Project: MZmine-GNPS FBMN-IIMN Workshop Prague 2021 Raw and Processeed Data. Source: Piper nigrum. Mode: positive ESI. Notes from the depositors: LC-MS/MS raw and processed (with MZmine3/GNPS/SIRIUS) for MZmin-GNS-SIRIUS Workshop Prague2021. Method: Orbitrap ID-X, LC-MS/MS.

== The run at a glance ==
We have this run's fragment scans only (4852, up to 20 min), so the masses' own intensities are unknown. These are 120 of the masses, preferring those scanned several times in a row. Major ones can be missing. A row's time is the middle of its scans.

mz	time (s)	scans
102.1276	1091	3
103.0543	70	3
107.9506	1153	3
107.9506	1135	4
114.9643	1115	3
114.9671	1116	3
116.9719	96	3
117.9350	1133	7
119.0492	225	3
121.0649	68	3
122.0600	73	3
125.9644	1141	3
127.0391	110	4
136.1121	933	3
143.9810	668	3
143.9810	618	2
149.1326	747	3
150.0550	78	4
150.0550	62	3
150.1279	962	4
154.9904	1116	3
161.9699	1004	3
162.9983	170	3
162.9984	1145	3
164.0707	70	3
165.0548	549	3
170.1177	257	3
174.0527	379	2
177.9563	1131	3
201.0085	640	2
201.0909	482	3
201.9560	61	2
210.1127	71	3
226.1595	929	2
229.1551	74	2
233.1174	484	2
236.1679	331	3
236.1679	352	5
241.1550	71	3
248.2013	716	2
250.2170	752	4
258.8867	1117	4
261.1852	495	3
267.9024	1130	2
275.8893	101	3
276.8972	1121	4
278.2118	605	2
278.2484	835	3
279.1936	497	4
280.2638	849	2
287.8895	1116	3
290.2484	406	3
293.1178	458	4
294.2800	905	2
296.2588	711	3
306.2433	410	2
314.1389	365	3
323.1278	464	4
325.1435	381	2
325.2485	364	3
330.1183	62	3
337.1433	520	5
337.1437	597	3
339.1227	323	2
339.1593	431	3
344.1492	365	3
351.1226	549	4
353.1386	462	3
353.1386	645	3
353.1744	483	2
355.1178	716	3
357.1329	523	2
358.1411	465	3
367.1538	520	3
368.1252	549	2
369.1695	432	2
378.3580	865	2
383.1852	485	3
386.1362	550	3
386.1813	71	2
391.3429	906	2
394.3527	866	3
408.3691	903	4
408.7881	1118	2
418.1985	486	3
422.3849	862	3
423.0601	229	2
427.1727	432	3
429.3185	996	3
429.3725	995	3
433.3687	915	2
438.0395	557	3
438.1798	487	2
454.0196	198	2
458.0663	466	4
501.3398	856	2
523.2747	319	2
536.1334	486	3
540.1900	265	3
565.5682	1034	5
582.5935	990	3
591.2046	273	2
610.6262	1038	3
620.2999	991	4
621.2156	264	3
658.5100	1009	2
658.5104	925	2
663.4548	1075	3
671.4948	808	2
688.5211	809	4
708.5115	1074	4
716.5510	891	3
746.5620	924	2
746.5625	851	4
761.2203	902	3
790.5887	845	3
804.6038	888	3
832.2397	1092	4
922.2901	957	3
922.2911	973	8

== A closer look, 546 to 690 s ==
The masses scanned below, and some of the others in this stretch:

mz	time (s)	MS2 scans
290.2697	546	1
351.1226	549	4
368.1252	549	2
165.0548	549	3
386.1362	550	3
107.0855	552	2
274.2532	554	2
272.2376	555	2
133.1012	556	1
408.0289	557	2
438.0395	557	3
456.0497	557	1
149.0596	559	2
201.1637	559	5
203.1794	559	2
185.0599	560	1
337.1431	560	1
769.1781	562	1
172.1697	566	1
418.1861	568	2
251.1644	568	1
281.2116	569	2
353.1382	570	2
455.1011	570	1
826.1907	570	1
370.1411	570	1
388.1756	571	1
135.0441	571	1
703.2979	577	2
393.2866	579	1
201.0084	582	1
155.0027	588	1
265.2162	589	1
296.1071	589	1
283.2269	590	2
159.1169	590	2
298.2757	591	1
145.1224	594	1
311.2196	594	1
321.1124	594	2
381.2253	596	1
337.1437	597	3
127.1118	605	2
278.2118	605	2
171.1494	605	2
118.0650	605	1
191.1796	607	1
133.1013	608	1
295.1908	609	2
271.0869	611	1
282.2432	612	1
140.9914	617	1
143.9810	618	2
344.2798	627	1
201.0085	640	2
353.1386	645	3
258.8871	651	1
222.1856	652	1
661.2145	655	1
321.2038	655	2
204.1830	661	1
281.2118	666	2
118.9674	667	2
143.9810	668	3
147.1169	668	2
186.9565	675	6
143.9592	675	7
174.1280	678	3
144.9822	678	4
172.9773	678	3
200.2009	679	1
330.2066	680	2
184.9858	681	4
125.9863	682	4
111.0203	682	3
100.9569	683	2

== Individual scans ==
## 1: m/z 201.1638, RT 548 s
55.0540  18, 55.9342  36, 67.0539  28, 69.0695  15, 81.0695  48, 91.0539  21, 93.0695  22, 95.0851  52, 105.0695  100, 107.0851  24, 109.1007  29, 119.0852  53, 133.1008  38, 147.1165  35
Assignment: Composition C15H21+; not identified further.
Assigned peaks:
- 55.0540 = C4H7+ loss of C11H14
- 67.0539 = C5H7+ loss of C10H14
- 69.0695 = C5H9+ loss of C10H12
- 81.0695 = C6H9+ loss of C9H12
- 91.0539 = C7H7+ loss of C8H14
- 93.0695 = C7H9+ loss of C8H12
- 95.0851 = C7H11+ loss of C8H10
- 105.0695 = C8H9+ loss of C7H12
- 107.0851 = C8H11+ loss of C7H10
- 109.1007 = C8H13+ loss of C7H8
- 119.0852 = C9H11+ loss of C6H10
- 133.1008 = C10H13+ loss of C5H8
- 147.1165 = C11H15+ loss of C4H6

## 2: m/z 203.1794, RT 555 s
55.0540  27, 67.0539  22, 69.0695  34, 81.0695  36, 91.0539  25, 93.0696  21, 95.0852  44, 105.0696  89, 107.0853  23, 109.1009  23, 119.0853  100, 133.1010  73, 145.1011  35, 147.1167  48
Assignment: Composition C15H23+; not identified further.
Assigned peaks:
- 55.0540 = C4H7+ loss of C11H16
- 67.0539 = C5H7+ loss of C10H16
- 69.0695 = C5H9+ loss of C10H14
- 81.0695 = C6H9+ loss of C9H14
- 91.0539 = C7H7+ loss of C8H16
- 93.0696 = C7H9+ loss of C8H14
- 95.0852 = C7H11+ loss of C8H12
- 105.0696 = C8H9+ loss of C7H14
- 107.0853 = C8H11+ loss of C7H12
- 109.1009 = C8H13+ loss of C7H10
- 119.0853 = C9H11+ loss of C6H12
- 133.1010 = C10H13+ loss of C5H10
- 145.1011 = C11H13+ loss of C4H10
- 147.1167 = C11H15+ loss of C4H8

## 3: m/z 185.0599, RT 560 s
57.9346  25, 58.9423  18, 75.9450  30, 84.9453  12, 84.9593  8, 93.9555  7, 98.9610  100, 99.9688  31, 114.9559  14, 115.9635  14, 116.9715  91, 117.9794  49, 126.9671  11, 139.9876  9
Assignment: Tentative composition C12H9O2+. Much of the strong signal is not assigned to this ion.

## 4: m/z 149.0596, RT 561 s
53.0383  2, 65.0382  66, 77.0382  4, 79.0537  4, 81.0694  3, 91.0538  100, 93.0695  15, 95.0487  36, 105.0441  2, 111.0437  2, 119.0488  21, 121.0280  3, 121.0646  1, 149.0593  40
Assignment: Composition C9H9O2+; not identified further.
Assigned peaks:
- 65.0382 = C5H5+ loss of C4H4O2
- 79.0537 = C6H7+ loss of C3H2O2
- 91.0538 = C7H7+ loss of C2H2O2
- 93.0695 = C7H9+ loss of C2O2
- 95.0487 = C6H7O+ loss of C3H2O
- 119.0488 = C8H7O+ loss of CH2O
- 149.0593 = precursor

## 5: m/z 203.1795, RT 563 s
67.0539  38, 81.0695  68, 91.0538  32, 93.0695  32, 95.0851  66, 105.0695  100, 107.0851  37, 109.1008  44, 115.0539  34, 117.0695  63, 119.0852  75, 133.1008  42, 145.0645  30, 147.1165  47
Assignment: Composition C15H23+; not identified further.
Assigned peaks:
- 67.0539 = C5H7+ loss of C10H16
- 81.0695 = C6H9+ loss of C9H14
- 91.0538 = C7H7+ loss of C8H16
- 93.0695 = C7H9+ loss of C8H14
- 95.0851 = C7H11+ loss of C8H12
- 105.0695 = C8H9+ loss of C7H14
- 107.0851 = C8H11+ loss of C7H12
- 109.1008 = C8H13+ loss of C7H10
- 117.0695 = C9H9+ loss of C6H14
- 119.0852 = C9H11+ loss of C6H12
- 133.1008 = C10H13+ loss of C5H10
- 147.1165 = C11H15+ loss of C4H8

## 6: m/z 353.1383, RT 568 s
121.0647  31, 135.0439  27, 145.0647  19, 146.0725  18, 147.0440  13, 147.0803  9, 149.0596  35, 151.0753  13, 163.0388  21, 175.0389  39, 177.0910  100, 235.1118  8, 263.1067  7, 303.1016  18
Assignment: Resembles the [M+H-H2O]+ spectrum of arctigenin (COc1cc(CC2C(=O)OCC2Cc2ccc(OC)c(OC)c2)ccc1O, m/z 355.1540); the precursor differs by -H2. That gives C21H21O5+.
Assigned peaks:
- 121.0647 = C8H9O+
- 135.0439 = C8H7O2+
- 145.0647 = C10H9O+
- 146.0725 = C10H10O+•
- 147.0440 = C9H7O2+
- 147.0803 = C10H11O+
- 149.0596 = C9H9O2+
- 151.0753 = C9H11O2+
- 163.0388 = C9H7O3+ loss of C12H14O2
- 175.0389 = C10H7O3+ loss of C11H14O2
- 177.0910 = C11H13O2+ loss of C10H8O3
- 235.1118 = C17H15O+ loss of C4H6O4
- 263.1067 = C18H15O2+ loss of C3H6O3
- 303.1016 = C20H15O3+

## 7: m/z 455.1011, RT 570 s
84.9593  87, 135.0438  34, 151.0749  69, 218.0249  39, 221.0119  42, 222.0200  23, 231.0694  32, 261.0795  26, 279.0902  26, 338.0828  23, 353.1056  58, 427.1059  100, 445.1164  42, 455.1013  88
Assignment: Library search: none. Formula: undetermined. Losses from the precursor: CO to 427.1059.

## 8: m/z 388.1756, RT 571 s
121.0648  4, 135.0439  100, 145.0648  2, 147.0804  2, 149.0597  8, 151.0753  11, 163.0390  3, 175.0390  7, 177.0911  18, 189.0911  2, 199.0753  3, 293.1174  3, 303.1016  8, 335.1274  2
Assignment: [M+NH4]+ of C21H22O6; best candidate, uncertain: Kusunokinin, COc1ccc(CC2COC(=O)C2Cc2ccc3c(c2)OCO3)cc1OC. Class: Furanoid lignans.
Assigned peaks:
- 121.0648 = C8H9O+
- 135.0439 = C8H7O2+
- 149.0597 = C9H9O2+
- 151.0753 = C9H11O2+
- 175.0390 = C10H7O3+
- 177.0911 = C11H13O2+
- 303.1016 = C20H15O3+
Chance of each structure for C21H22O6 [M+NH4]+:
- 0.54 Kusunokinin, COc1ccc(CC2COC(=O)C2Cc2ccc3c(c2)OCO3)cc1OC
- 0.46 other

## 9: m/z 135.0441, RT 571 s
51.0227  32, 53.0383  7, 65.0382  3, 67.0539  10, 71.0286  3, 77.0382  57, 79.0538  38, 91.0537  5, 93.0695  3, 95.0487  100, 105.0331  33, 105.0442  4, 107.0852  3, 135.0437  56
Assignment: Composition C8H7O2+; not identified further. May be an in-source fragment.
Assigned peaks:
- 51.0227 = C4H3+ loss of C4H4O2
- 53.0383 = C4H5+ loss of C4H2O2
- 77.0382 = C6H5+ loss of C2H2O2
- 79.0538 = C6H7+ loss of C2O2
- 91.0537 = C7H7+ loss of CO2
- 105.0331 = C7H5O+ loss of CH2O
- 135.0437 = precursor

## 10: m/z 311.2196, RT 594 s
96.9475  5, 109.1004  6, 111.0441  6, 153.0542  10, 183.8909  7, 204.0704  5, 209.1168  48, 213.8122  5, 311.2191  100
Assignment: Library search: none. Formula: undetermined. Fragments with one fitting formula: 153.0542 C8H9O3+, 111.0441 C6H7O2+, 109.1004 C8H13+.

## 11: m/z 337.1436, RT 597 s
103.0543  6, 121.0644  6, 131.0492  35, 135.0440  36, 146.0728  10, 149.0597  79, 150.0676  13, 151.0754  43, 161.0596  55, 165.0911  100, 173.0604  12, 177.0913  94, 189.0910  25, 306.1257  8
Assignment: Composition C21H21O4+; not identified further.
Assigned peaks:
- 103.0543 = C8H7+
- 121.0644 = C8H9O+
- 131.0492 = C9H7O+
- 135.0440 = C8H7O2+
- 149.0597 = C9H9O2+ loss of C12H12O2
- 150.0676 = C9H10O2+•
- 151.0754 = C9H11O2+ loss of C12H10O2
- 161.0596 = C10H9O2+ loss of C11H12O2
- 165.0911 = C10H13O2+ loss of C11H8O2
- 177.0913 = C11H13O2+ loss of C10H8O2
- 189.0910 = C12H13O2+ loss of C9H8O2

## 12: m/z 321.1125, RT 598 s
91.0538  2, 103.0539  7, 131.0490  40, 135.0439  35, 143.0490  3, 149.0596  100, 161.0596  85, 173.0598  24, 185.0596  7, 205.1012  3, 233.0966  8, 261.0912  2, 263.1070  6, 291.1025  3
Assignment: Composition C20H17O4+; not identified further.
Assigned peaks:
- 103.0539 = C8H7+
- 131.0490 = C9H7O+ loss of C11H10O3
- 135.0439 = C8H7O2+ loss of C12H10O2
- 149.0596 = C9H9O2+ loss of C11H8O2
- 161.0596 = C10H9O2+ loss of C10H8O2
- 173.0598 = C11H9O2+ loss of C9H8O2
- 185.0596 = C12H9O2+ loss of C8H8O2

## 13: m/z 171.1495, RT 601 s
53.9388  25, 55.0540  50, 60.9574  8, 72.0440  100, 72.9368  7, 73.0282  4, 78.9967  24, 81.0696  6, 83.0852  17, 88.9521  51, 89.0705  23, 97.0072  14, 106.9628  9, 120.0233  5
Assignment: C9H19N2O+; most likely C9H18N2O as [M+H]+. No structure assigned.
Assigned peaks:
- 55.0540 = C4H7+ loss of C5H12N2O
- 72.0440 = C3H6NO+ loss of C6H13N
- 81.0696 = C6H9+ loss of C3H10N2O
- 83.0852 = C6H11+ loss of C3H8N2O
- 89.0705 = C3H9N2O+ loss of C6H10
Chance of each structure for C9H18N2O [M+H]+:
- 0.45 3-Cyclohexyl-1,1-dimethylurea, CN(C)C(=O)NC1CCCCC1
- 0.55 other

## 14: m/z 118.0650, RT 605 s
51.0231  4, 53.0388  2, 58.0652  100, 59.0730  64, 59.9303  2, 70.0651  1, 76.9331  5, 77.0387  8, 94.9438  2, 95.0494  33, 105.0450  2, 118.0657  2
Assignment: Composition C8H8N+; not identified further.

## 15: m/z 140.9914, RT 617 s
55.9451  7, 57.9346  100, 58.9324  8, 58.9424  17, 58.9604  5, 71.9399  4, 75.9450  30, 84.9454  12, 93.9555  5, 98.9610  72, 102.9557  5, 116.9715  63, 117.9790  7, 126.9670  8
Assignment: Reads as inorganic or metal-containing ion.

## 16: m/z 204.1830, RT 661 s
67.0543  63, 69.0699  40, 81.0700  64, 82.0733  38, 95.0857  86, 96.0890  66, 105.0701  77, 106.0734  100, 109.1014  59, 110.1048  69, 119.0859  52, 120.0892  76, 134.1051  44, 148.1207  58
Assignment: Composition C15H23+; not identified further. What was isolated is the M+1 isotope of that ion.

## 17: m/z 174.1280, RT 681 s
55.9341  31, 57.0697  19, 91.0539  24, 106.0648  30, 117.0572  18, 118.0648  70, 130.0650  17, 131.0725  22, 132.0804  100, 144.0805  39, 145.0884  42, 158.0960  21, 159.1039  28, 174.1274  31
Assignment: C12H16N+; most likely C12H15N as [M+H]+. No structure assigned.
Assigned peaks:
- 57.0697 = C4H9+ loss of C8H7N
- 91.0539 = C7H7+ loss of C5H9N
- 106.0648 = C7H8N+ loss of C5H8
- 117.0572 = C8H7N+•
- 118.0648 = C8H8N+ loss of C4H8
- 130.0650 = C9H8N+ loss of C3H8
- 131.0725 = C9H9N+•
- 132.0804 = C9H10N+ loss of C3H6
- 144.0805 = C10H10N+ loss of C2H6
- 145.0884 = C10H11N+•
- 158.0960 = C11H12N+ loss of CH4
- 159.1039 = C11H13N+•
- 174.1274 = precursor
Chance of each structure for C12H15N [M+H]+:
- 0.46 2,2,4-Trimethyl-1,2-dihydroquinoline, CC1=CC(C)(C)Nc2ccccc21
- 0.06 2,2,3-trimethyl-1H-quinoline, CC1=Cc2ccccc2NC1(C)C
- 0.48 other

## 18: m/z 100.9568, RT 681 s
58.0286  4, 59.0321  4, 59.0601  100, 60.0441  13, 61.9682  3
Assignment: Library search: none. Formula: undetermined.

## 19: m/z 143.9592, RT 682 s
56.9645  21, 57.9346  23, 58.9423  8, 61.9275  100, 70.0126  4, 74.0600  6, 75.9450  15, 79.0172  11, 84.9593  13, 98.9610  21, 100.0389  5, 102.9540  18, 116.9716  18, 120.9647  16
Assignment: Reads as inorganic or metal-containing ion.

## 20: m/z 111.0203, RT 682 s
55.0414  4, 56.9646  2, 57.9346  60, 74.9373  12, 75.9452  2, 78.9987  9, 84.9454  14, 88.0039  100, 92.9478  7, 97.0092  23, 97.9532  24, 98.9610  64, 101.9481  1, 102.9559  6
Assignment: Reads as inorganic or metal-containing ion.

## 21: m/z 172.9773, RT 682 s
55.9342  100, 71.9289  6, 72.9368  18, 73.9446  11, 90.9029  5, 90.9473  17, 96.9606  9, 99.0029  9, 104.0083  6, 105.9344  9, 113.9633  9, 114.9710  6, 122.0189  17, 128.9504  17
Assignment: Reads as inorganic or metal-containing ion.

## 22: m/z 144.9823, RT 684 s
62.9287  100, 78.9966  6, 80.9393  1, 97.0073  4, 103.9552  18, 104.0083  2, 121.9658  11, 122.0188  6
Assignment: Reads as inorganic or metal-containing ion.

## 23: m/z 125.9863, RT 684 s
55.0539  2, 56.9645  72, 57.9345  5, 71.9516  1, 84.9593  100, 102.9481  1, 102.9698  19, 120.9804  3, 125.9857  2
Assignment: Probably not a sample metabolite as such: calcium adduct ion, CaC3H4NO2+.

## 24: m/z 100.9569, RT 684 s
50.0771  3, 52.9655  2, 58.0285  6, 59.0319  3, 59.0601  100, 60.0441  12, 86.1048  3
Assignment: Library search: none. Formula: undetermined.

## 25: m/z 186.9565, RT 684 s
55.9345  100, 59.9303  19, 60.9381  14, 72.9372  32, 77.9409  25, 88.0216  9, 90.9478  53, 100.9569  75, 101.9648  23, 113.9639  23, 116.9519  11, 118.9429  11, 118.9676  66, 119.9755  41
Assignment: Reads as inorganic or metal-containing ion.

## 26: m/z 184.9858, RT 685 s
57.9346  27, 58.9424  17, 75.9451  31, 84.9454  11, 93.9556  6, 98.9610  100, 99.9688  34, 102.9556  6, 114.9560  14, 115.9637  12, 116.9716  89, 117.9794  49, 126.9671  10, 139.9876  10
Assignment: Reads as inorganic or metal-containing ion.

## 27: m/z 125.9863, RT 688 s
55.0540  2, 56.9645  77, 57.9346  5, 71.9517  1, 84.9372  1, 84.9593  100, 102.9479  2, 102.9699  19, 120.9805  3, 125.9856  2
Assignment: Probably not a sample metabolite as such: calcium adduct ion, CaC3H4NO2+.

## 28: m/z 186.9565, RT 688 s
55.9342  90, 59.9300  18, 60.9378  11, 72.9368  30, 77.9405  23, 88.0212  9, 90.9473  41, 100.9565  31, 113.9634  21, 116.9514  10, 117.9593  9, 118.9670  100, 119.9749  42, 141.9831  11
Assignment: Reads as inorganic or metal-containing ion.

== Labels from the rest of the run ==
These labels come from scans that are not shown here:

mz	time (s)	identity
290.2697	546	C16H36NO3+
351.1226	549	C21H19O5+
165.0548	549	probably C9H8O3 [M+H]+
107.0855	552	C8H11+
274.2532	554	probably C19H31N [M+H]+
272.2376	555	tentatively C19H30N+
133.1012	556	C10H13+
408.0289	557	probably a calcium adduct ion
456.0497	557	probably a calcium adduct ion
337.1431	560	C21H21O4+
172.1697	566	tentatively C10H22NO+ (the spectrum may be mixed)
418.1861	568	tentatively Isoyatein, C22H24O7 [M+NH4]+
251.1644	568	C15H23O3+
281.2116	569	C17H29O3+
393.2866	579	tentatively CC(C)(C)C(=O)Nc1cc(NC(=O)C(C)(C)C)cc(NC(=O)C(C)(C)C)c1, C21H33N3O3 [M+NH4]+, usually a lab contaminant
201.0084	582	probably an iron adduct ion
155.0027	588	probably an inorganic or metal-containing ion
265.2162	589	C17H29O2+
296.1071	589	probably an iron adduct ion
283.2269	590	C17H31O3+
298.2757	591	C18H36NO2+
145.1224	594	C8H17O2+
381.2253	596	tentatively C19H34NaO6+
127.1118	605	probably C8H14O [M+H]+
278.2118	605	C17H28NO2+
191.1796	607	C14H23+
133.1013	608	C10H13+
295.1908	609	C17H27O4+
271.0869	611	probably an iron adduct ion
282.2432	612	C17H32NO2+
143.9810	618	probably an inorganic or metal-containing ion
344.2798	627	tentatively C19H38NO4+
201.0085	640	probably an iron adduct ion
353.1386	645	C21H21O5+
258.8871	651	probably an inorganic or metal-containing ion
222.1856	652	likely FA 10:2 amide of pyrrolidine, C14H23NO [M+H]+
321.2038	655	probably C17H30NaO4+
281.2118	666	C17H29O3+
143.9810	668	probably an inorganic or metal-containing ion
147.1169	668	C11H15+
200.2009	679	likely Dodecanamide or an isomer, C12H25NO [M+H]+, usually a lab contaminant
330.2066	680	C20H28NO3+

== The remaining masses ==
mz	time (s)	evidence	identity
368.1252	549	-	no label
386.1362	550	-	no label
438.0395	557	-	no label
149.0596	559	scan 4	C9H9O2+
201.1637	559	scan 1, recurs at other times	C15H21+ (perhaps background, or a peak's tail)
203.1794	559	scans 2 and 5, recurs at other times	C15H23+ (perhaps background, or a peak's tail)
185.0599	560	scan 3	tentatively C12H9O2+ (the spectrum may be mixed)
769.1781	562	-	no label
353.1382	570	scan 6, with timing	probably [M+H-H2O]+ of the molecule that gives 388.1756 (tentatively Kusunokinin)
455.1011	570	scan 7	no label
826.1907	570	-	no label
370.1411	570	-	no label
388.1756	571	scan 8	tentatively Kusunokinin, C21H22O6 [M+NH4]+
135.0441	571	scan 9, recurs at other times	C8H7O2+ (perhaps background, or a peak's tail)
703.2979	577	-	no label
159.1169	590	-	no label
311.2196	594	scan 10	no label
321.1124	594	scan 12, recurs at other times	C20H17O4+ (perhaps background, or a peak's tail)
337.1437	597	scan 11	C21H21O4+
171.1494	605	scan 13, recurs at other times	probably C9H18N2O [M+H]+ (perhaps background, or a peak's tail)
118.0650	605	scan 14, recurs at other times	probably C8H8N+ (perhaps background, or a peak's tail)
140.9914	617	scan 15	probably an inorganic or metal-containing ion
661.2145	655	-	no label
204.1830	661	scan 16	perhaps an isotope peak of C15H23+
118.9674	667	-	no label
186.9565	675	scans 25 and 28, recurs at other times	probably an inorganic or metal-containing ion (perhaps background, or a peak's tail)
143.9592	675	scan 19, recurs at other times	probably an inorganic or metal-containing ion (perhaps background, or a peak's tail)
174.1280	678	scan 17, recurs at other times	probably C12H15N [M+H]+ (perhaps background, or a peak's tail)
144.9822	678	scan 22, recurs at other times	probably an inorganic or metal-containing ion (perhaps background, or a peak's tail)
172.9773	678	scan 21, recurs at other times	probably an inorganic or metal-containing ion (perhaps background, or a peak's tail)
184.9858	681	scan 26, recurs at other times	probably an inorganic or metal-containing ion (perhaps background, or a peak's tail)
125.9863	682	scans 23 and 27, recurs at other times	probably a calcium adduct ion (perhaps background, or a peak's tail)
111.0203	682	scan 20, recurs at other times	probably an inorganic or metal-containing ion (perhaps background, or a peak's tail)
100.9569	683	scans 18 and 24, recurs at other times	no label (perhaps background, or a peak's tail)

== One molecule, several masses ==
- At 571 s, 2 masses probably come from one molecule, tentatively Kusunokinin (C21H22O6): 388.1756 [M+NH4]+ and 353.1382 [M+H-H2O]+.